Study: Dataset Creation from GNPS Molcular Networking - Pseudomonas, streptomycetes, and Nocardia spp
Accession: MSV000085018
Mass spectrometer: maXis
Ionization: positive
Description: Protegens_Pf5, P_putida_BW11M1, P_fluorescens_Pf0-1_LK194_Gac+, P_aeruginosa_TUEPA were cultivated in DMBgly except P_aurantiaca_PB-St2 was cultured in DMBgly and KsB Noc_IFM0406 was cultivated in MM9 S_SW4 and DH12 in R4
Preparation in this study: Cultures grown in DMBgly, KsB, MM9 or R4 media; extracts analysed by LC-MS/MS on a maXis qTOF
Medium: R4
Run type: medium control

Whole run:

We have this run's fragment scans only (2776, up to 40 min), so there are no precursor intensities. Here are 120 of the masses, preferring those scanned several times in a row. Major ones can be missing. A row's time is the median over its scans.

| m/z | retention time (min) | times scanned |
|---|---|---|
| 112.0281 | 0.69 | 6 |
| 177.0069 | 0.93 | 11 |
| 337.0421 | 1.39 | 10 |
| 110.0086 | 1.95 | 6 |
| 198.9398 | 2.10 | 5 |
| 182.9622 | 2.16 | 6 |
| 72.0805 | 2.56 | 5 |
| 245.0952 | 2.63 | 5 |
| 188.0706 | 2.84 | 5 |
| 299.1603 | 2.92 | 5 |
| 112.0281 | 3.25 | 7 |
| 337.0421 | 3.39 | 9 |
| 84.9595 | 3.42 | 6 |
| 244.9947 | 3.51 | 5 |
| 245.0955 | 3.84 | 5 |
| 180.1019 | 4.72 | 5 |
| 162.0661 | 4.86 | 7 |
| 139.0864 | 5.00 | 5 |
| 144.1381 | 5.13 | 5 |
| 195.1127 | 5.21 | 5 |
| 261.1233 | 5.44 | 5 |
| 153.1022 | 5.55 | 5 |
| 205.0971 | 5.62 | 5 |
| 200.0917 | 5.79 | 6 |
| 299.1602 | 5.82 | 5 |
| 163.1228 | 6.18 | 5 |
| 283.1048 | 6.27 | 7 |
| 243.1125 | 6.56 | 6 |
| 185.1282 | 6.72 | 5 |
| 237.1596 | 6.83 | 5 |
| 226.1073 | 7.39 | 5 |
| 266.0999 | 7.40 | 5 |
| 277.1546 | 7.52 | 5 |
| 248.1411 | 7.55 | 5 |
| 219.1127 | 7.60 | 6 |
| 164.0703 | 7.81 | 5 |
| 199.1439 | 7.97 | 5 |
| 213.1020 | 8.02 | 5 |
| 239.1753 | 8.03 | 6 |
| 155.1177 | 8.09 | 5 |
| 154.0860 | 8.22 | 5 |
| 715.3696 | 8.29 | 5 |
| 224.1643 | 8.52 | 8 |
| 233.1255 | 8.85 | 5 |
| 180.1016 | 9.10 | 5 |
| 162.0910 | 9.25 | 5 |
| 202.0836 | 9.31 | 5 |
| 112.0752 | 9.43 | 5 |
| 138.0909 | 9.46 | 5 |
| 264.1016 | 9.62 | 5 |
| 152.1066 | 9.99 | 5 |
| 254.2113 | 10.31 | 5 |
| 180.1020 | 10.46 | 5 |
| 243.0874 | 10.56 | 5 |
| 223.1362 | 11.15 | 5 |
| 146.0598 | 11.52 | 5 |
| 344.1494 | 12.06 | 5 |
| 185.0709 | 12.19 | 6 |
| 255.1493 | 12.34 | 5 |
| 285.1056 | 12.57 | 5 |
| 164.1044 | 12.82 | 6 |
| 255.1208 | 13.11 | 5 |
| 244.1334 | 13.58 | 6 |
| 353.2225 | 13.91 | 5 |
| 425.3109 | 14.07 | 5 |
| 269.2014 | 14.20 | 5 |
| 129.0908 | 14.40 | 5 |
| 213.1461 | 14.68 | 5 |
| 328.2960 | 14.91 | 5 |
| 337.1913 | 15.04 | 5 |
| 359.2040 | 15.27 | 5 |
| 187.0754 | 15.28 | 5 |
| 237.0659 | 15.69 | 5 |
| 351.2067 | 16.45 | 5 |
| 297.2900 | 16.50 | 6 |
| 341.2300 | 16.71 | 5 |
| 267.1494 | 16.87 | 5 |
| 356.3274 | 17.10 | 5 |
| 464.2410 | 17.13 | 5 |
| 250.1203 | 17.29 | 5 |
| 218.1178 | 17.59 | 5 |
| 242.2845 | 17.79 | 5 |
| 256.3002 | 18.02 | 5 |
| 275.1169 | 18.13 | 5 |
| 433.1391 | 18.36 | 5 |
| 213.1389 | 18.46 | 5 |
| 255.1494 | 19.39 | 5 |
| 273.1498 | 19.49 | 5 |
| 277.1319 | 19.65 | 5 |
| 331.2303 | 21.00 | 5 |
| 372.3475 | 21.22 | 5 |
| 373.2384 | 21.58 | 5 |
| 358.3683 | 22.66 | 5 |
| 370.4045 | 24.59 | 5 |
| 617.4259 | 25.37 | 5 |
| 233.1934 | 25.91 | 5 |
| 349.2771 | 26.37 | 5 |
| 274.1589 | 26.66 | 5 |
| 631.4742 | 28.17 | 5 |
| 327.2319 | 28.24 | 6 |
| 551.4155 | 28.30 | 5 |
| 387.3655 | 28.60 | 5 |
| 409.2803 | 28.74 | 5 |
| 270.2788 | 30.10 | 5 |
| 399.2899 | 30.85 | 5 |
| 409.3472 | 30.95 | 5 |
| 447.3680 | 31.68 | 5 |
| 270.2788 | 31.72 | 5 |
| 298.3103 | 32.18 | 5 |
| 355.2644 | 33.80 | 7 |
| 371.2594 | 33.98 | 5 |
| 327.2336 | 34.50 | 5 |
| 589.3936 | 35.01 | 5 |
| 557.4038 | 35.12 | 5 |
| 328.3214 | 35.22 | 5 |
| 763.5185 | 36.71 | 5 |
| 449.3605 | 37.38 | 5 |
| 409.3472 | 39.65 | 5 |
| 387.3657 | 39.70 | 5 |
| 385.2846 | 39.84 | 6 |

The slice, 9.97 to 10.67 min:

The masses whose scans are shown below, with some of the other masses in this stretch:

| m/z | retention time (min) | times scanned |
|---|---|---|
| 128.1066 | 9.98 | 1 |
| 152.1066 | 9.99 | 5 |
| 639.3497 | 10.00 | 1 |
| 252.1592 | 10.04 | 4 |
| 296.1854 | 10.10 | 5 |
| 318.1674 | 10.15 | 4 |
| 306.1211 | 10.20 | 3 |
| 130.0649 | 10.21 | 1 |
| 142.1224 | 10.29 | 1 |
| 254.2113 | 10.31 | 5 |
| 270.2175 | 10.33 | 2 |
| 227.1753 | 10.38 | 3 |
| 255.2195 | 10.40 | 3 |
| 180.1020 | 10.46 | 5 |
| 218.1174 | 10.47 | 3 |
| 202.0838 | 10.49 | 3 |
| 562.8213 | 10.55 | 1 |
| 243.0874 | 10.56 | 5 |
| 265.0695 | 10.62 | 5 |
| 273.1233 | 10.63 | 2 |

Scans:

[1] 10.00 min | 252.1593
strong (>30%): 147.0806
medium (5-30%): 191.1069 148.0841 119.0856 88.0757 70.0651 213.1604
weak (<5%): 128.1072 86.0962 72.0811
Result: The ion is C14H22NO3+. Class: Benzene and substituted derivatives.
Peak assignments: 70.0651: C4H8N+; 88.0757: C4H10NO+; 119.0856: C9H11+; 128.1072: C7H14NO+; 147.0806: C10H11O+; 191.1069: C12H15O2+

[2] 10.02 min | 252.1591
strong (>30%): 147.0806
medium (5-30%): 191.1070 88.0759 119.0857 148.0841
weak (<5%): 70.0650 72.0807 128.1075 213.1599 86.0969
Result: Ion C14H22NO3+, likely [M+H]+ of C14H21NO3; structure open. Class: Benzene and substituted derivatives.
Peak assignments: 70.0650: C4H8N+; 88.0759: C4H10NO+; 119.0857: C9H11+; 147.0806: C10H11O+; 191.1070: C12H15O2+
Chance of each structure for C14H21NO3 [M+H]+: N,N-bis(2-hydroxyethyl)-2,4,6-trimethylbenzamide, Cc1cc(C)c(C(=O)N(CCO)CCO)c(C)c1 40%; other 60%

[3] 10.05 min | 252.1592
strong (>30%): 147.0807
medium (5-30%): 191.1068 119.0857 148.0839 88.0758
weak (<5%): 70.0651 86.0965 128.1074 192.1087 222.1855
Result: Ion C14H22NO3+, likely [M+H]+ of C14H21NO3; structure open. Class: Benzene and substituted derivatives.
Peak assignments: 88.0758: C4H10NO+; 119.0857: C9H11+; 147.0807: C10H11O+; 191.1068: C12H15O2+
Chance of each structure for C14H21NO3 [M+H]+: N,N-bis(2-hydroxyethyl)-2,4,6-trimethylbenzamide, Cc1cc(C)c(C(=O)N(CCO)CCO)c(C)c1 40%; other 60%

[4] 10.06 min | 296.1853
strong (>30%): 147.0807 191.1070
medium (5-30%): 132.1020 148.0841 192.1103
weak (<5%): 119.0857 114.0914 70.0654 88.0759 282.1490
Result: Ion C16H26NO4+, likely [M+H]+ of C16H25NO4; structure open. Class: Benzene and substituted derivatives.
Peak assignments: 119.0857: C9H11+; 132.1020: C6H14NO2+; 147.0807: C10H11O+; 191.1070: C12H15O2+
Chance of each structure for C16H25NO4 [M+H]+: Cc1cc(C)c(C(=O)OCCN(CCO)CCO)c(C)c1 (in silico) 19%; other 81%

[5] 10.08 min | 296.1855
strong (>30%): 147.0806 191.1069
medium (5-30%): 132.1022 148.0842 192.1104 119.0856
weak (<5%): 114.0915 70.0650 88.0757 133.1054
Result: Ion C16H26NO4+, likely [M+H]+ of C16H25NO4; structure open. Class: Benzene and substituted derivatives.
Peak assignments: 119.0856: C9H11+; 132.1022: C6H14NO2+; 147.0806: C10H11O+; 191.1069: C12H15O2+
Chance of each structure for C16H25NO4 [M+H]+: Cc1cc(C)c(C(=O)OCCN(CCO)CCO)c(C)c1 (in silico) 19%; other 81%

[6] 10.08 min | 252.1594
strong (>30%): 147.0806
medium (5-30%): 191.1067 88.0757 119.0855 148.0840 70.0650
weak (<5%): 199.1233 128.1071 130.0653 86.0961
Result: Ion C14H22NO3+, likely [M+H]+ of C14H21NO3; structure open. Class: Benzene and substituted derivatives.
Peak assignments: 70.0650: C4H8N+; 88.0757: C4H10NO+; 119.0855: C9H11+; 147.0806: C10H11O+; 191.1067: C12H15O2+
Chance of each structure for C14H21NO3 [M+H]+: N,N-bis(2-hydroxyethyl)-2,4,6-trimethylbenzamide, Cc1cc(C)c(C(=O)N(CCO)CCO)c(C)c1 40%; other 60%

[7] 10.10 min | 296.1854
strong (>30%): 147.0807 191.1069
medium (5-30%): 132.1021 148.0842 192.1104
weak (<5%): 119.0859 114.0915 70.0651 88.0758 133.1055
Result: Ion C16H26NO4+, likely [M+H]+ of C16H25NO4; structure open. Class: Benzene and substituted derivatives.
Peak assignments: 119.0859: C9H11+; 132.1021: C6H14NO2+; 147.0807: C10H11O+; 191.1069: C12H15O2+
Chance of each structure for C16H25NO4 [M+H]+: Cc1cc(C)c(C(=O)OCCN(CCO)CCO)c(C)c1 (in silico) 19%; other 81%

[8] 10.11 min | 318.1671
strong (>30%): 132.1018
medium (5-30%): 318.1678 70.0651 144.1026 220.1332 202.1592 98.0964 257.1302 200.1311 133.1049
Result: Appears at about the same time as scan 4, and together they fit one molecule, C16H25NO4, as [M+H]+ there and [M+Na]+ here. So this ion is probably C16H25NNaO4+.
Peak assignments: 70.0651: C4H8N+; 98.0964: C6H12N+; 132.1018: C6H14NO2+; 144.1026: C7H14NO2+; 202.1592: C14H20N+; 220.1332: C13H18NO2+; 318.1678: C16H25NNaO4+ (precursor)

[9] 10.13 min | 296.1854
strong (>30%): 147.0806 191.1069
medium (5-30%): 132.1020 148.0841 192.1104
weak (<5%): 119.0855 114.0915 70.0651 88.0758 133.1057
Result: Ion C16H26NO4+, likely [M+H]+ of C16H25NO4; structure open. Class: Benzene and substituted derivatives.
Peak assignments: 132.1020: C6H14NO2+; 147.0806: C10H11O+; 191.1069: C12H15O2+
Chance of each structure for C16H25NO4 [M+H]+: Cc1cc(C)c(C(=O)OCCN(CCO)CCO)c(C)c1 (in silico) 19%; other 81%

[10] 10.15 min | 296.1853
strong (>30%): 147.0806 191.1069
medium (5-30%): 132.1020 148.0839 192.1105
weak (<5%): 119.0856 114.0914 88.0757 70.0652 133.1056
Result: Ion C16H26NO4+, likely [M+H]+ of C16H25NO4; structure open. Class: Benzene and substituted derivatives.
Peak assignments: 119.0856: C9H11+; 132.1020: C6H14NO2+; 147.0806: C10H11O+; 191.1069: C12H15O2+
Chance of each structure for C16H25NO4 [M+H]+: Cc1cc(C)c(C(=O)OCCN(CCO)CCO)c(C)c1 (in silico) 19%; other 81%

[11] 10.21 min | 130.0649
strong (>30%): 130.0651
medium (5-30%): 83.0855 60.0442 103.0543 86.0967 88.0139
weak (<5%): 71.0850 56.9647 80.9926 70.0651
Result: Ion formula probably C9H8N+.

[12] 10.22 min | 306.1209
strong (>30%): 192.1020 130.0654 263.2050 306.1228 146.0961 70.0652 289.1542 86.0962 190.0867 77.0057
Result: Ion C16H17N3NaO2+, likely [M+Na]+ of C16H17N3O2; structure open. This scan alone may not settle the call.
Peak assignments: 70.0652: C4H8N+; 86.0962: C5H12N+; 130.0654: C9H8N+; 146.0961: C10H12N+; 190.0867: C11H12NO2+; 192.1020: C11H14NO2+; 306.1228: C16H17N3NaO2+ (precursor)
Chance of each structure for C16H17N3O2 [M+Na]+: cyclo(L-Trp-L-Pro), O=C1NC(Cc2c[nH]c3ccccc23)C(=O)N2CCCC12 15%; other 85%

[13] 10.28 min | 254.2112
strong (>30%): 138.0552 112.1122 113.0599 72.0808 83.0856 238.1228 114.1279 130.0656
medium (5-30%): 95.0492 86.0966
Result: The ion is C15H28NO2+.
Peak assignments: 72.0808: C4H10N+; 83.0856: C6H11+; 86.0966: C5H12N+; 95.0492: C6H7O+; 112.1122: C7H14N+; 113.0599: C6H9O2+; 114.1279: C7H16N+

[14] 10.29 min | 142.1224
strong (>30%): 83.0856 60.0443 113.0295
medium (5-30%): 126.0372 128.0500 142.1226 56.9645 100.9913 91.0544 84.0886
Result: The ion is C8H16NO+.

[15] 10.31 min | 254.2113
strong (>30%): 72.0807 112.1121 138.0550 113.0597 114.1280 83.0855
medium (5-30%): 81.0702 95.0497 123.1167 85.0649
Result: The ion is C15H28NO2+.
Peak assignments: 72.0807: C4H10N+; 81.0702: C6H9+; 83.0855: C6H11+; 85.0649: C5H9O+; 95.0497: C6H7O+; 112.1121: C7H14N+; 113.0597: C6H9O2+; 114.1280: C7H16N+; 123.1167: C9H15+

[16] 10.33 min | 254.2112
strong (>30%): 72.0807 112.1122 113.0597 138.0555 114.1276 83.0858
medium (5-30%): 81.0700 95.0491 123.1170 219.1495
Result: The ion is C15H28NO2+.
Peak assignments: 72.0807: C4H10N+; 81.0700: C6H9+; 83.0858: C6H11+; 95.0491: C6H7O+; 112.1122: C7H14N+; 113.0597: C6H9O2+; 114.1276: C7H16N+; 123.1170: C9H15+

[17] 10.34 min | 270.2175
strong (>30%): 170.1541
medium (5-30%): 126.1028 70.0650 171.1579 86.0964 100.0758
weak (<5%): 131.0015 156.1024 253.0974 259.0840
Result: Formula candidates: C14H28N3O2+, score 0.64. The first would be C14H27N3O2 as [M+H]+. If C14H28N3O2+: assigned product ions: 170.1541 C10H20NO+, 126.1028 C6H12N3+, 100.0758 C5H10NO+, 86.0964 C5H12N+, 70.0650 C4H8N+.

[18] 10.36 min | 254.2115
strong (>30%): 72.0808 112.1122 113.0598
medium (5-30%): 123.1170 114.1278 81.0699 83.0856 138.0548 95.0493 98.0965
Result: The ion is C15H28NO2+.
Peak assignments: 72.0808: C4H10N+; 81.0699: C6H9+; 83.0856: C6H11+; 95.0493: C6H7O+; 98.0965: C6H12N+; 112.1122: C7H14N+; 113.0598: C6H9O2+; 114.1278: C7H16N+; 123.1170: C9H15+

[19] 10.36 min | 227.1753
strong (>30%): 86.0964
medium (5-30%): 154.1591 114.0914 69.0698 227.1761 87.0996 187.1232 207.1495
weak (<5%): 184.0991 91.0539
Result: The ion is C12H23N2O2+. Class: Carboxylic acids and derivatives.
Peak assignments: 69.0698: C5H9+; 86.0964: C5H12N+; 91.0539: C7H7+; 114.0914: C6H12NO+; 154.1591: C10H20N+; 227.1761: C12H23N2O2+ (precursor)

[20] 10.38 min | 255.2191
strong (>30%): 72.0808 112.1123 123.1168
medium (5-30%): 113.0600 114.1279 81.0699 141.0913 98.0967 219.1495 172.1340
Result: By mass alone: 114.1279 C7H16N+, 112.1123 C7H14N+, 98.0967 C6H12N+, 72.0808 C4H10N+.

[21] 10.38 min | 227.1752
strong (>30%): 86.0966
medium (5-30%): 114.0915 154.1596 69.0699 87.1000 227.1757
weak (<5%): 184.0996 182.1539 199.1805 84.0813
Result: [M+H]+ of C12H22N2O2; a weak lead is Cyclo(L-leucyl-leucyl), CC(C)CC1NC(=O)C(CC(C)C)NC1=O or something close to it. Class: Carboxylic acids and derivatives.
Peak assignments: 69.0699: C5H9+; 86.0966: C5H12N+; 114.0915: C6H12NO+; 154.1596: C10H20N+; 182.1539: C11H20NO+; 227.1757: C12H23N2O2+ (precursor)
Chance of each structure for C12H22N2O2 [M+H]+: Cyclo(L-leucyl-leucyl), CC(C)CC1NC(=O)C(CC(C)C)NC1=O 31%; Cyclo-(Leu-Ile), CCC(C)C1N=C(O)C(CC(C)C)N=C1O 4%; other 65%

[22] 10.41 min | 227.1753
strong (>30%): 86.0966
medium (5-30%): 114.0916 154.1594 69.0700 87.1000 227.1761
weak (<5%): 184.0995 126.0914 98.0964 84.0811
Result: The ion is C12H23N2O2+. Class: Carboxylic acids and derivatives.
Peak assignments: 69.0700: C5H9+; 86.0966: C5H12N+; 114.0916: C6H12NO+; 154.1594: C10H20N+; 227.1761: C12H23N2O2+ (precursor)

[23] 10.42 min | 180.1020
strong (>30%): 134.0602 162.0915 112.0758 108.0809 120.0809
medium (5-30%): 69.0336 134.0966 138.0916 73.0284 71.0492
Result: The ion is C10H14NO2+.
Peak assignments: 69.0336: C4H5O+; 71.0492: C4H7O+; 73.0284: C3H5O2+; 108.0809: C7H10N+; 112.0758: C6H10NO+; 120.0809: C8H10N+; 134.0602: C8H8NO+; 134.0966: C9H12N+; 138.0916: C8H12NO+; 162.0915: C10H12NO+

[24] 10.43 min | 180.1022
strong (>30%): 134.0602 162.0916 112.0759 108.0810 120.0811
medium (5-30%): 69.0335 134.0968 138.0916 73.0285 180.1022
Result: The ion is C10H14NO2+.
Peak assignments: 69.0335: C4H5O+; 73.0285: C3H5O2+; 108.0810: C7H10N+; 112.0759: C6H10NO+; 120.0811: C8H10N+; 134.0602: C8H8NO+; 134.0968: C9H12N+; 138.0916: C8H12NO+; 162.0916: C10H12NO+; 180.1022: C10H14NO2+ (precursor)

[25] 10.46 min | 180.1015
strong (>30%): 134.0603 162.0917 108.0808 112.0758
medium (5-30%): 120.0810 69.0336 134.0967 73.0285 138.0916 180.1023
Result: The ion is C10H14NO2+.
Peak assignments: 69.0336: C4H5O+; 73.0285: C3H5O2+; 108.0808: C7H10N+; 112.0758: C6H10NO+; 120.0810: C8H10N+; 134.0603: C8H8NO+; 134.0967: C9H12N+; 138.0916: C8H12NO+; 162.0917: C10H12NO+; 180.1023: C10H14NO2+ (precursor)

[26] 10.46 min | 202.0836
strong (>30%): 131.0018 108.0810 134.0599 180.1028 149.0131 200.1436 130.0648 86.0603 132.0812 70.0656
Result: The ion is C10H13NNaO2+. Another ion of the same compound would help confirm this.

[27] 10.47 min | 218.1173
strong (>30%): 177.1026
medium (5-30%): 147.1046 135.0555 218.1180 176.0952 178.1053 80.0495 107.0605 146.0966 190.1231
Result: By mass alone: 146.0966 C10H12N+, 80.0495 C5H6N+.

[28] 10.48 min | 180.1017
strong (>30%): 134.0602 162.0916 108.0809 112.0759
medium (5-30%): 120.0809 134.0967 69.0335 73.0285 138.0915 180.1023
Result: The ion is C10H14NO2+.
Peak assignments: 69.0335: C4H5O+; 73.0285: C3H5O2+; 108.0809: C7H10N+; 112.0759: C6H10NO+; 120.0809: C8H10N+; 134.0602: C8H8NO+; 134.0967: C9H12N+; 138.0915: C8H12NO+; 162.0916: C10H12NO+; 180.1023: C10H14NO2+ (precursor)

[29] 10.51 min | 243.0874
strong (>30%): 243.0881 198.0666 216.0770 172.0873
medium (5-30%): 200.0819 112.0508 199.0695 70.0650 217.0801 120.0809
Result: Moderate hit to lumichrome, Cc1cc2nc3[nH]c(=O)[nH]c(=O)c3nc2cc1C; C12H10N4O2 as [M+H]+. The formula is firmer than the structure. Class: Organoheterocyclic compounds / Pteridines and derivatives.
Peak assignments: 172.0873: C10H10N3+; 198.0666: C11H8N3O+; 200.0819: C11H10N3O+; 216.0770: C11H10N3O2+; 243.0881: C12H11N4O2+ (precursor)

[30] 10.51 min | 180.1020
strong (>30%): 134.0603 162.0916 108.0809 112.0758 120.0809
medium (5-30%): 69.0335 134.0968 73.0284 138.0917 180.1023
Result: The ion is C10H14NO2+.
Peak assignments: 69.0335: C4H5O+; 73.0284: C3H5O2+; 108.0809: C7H10N+; 112.0758: C6H10NO+; 120.0809: C8H10N+; 134.0603: C8H8NO+; 134.0968: C9H12N+; 138.0917: C8H12NO+; 162.0916: C10H12NO+; 180.1023: C10H14NO2+ (precursor)

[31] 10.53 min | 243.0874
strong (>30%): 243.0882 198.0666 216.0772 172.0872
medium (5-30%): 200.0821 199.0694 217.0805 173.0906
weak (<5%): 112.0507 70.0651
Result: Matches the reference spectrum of lumichrome. Formula C12H10N4O2, ion [M+H]+, structure Cc1cc2nc3[nH]c(=O)[nH]c(=O)c3nc2cc1C. Belongs to Pteridines and derivatives.
Peak assignments: 172.0872: C10H10N3+; 198.0666: C11H8N3O+; 200.0821: C11H10N3O+; 216.0772: C11H10N3O2+; 243.0882: C12H11N4O2+ (precursor)

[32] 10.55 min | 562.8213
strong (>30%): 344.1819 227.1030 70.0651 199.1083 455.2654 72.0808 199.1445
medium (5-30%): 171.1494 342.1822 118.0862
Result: By mass alone: 118.0862 C5H12NO2+, 72.0808 C4H10N+, 70.0651 C4H8N+.

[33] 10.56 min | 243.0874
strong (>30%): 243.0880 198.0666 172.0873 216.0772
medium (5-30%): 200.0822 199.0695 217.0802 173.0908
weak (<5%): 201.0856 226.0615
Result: C12H10N4O2, seen as [M+H]+. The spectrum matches lumichrome, n1c2cc(C)c(C)cc2nc2[nH]c(=O)[nH]c(=O)c12 (MSI level 2). (Pteridines and derivatives).
Peak assignments: 172.0873: C10H10N3+; 198.0666: C11H8N3O+; 200.0822: C11H10N3O+; 216.0772: C11H10N3O2+; 243.0880: C12H11N4O2+ (precursor)

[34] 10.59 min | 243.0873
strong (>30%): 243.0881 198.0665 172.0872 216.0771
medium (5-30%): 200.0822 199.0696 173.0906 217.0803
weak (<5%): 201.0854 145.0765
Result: lumichrome, C12H10N4O2, [M+H]+, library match (level 2). SMILES Cc1cc2nc3c(=O)[nH]c(=O)[nH]c3nc2cc1C. Belongs to Organoheterocyclic compounds > Pteridines and derivatives.
Peak assignments: 145.0765: C9H9N2+; 172.0872: C10H10N3+; 198.0665: C11H8N3O+; 200.0822: C11H10N3O+; 216.0771: C11H10N3O2+; 243.0881: C12H11N4O2+ (precursor)

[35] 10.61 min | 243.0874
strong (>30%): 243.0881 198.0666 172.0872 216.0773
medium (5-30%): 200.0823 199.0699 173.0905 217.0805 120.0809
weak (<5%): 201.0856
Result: Neutral formula C12H10N4O2 ([M+H]+); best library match lumichrome, SMILES Cc1cc2nc3[nH]c(=O)[nH]c(=O)c3nc2cc1C. (Organoheterocyclic compounds / Pteridines and derivatives).
Peak assignments: 172.0872: C10H10N3+; 198.0666: C11H8N3O+; 200.0823: C11H10N3O+; 216.0773: C11H10N3O2+; 243.0881: C12H11N4O2+ (precursor)

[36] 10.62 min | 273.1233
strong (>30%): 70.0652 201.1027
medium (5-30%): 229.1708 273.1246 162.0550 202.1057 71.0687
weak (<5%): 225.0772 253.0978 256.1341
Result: Ion C15H17N2O3+, likely [M+H]+ of C15H16N2O3; structure open.
Peak assignments: 70.0652: C4H8N+; 162.0550: C9H8NO2+; 201.1027: C12H13N2O+; 273.1246: C15H17N2O3+ (precursor)
Chance of each structure for C15H16N2O3 [M+H]+: CC(=O)CN1C(=O)C2CCCN2C(=O)c2ccccc21 10%; other 90%

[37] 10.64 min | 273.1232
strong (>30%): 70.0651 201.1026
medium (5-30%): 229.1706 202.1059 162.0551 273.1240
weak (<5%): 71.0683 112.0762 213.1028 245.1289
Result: Ion C15H17N2O3+, likely [M+H]+ of C15H16N2O3; structure open.
Peak assignments: 70.0651: C4H8N+; 162.0551: C9H8NO2+; 201.1026: C12H13N2O+; 273.1240: C15H17N2O3+ (precursor)
Chance of each structure for C15H16N2O3 [M+H]+: CC(=O)CN1C(=O)C2CCCN2C(=O)c2ccccc21 10%; other 90%

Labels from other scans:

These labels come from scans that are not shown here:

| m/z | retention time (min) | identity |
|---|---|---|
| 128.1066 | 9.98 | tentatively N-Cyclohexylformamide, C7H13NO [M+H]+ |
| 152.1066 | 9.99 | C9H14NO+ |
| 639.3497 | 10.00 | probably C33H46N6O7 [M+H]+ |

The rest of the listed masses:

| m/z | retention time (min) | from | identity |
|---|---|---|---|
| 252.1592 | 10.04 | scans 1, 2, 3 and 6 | probably C14H21NO3 [M+H]+ |
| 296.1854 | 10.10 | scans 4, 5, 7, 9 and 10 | probably C16H25NO4 [M+H]+ |
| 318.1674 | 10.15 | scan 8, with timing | probably [M+Na]+ of the molecule that gives 296.1854 (C16H25NO4) |
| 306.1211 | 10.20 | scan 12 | probably C16H17N3O2 [M+Na]+ |
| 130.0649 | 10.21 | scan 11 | tentatively C9H8N+ |
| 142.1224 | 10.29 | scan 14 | probably C8H16NO+ |
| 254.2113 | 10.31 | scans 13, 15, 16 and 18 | C15H28NO2+ |
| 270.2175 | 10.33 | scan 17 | unknown |
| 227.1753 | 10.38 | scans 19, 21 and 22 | tentatively Cyclo(L-leucyl-leucyl) or an isomer, C12H22N2O2 [M+H]+ |
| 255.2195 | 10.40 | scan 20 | unknown |
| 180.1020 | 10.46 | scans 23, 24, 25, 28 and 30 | C10H14NO2+ |
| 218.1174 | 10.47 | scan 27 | unknown |
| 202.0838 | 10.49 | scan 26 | probably C10H13NNaO2+ |
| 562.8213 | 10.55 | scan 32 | unknown |
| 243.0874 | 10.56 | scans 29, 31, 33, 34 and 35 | putatively lumichrome, C12H10N4O2 [M+H]+ |
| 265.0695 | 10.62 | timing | probably [M+Na]+ of the molecule that gives 243.0874 (putatively lumichrome) |
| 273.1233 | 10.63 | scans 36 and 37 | probably C15H16N2O3 [M+H]+ |

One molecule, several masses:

- At 10.10 min, 2 masses probably come from one molecule, C16H25NO4: 296.1854 [M+H]+ and 318.1674 [M+Na]+.
- At 10.56 min, 2 masses probably come from one molecule, putatively lumichrome (C12H10N4O2): 243.0874 [M+H]+ and 265.0695 [M+Na]+.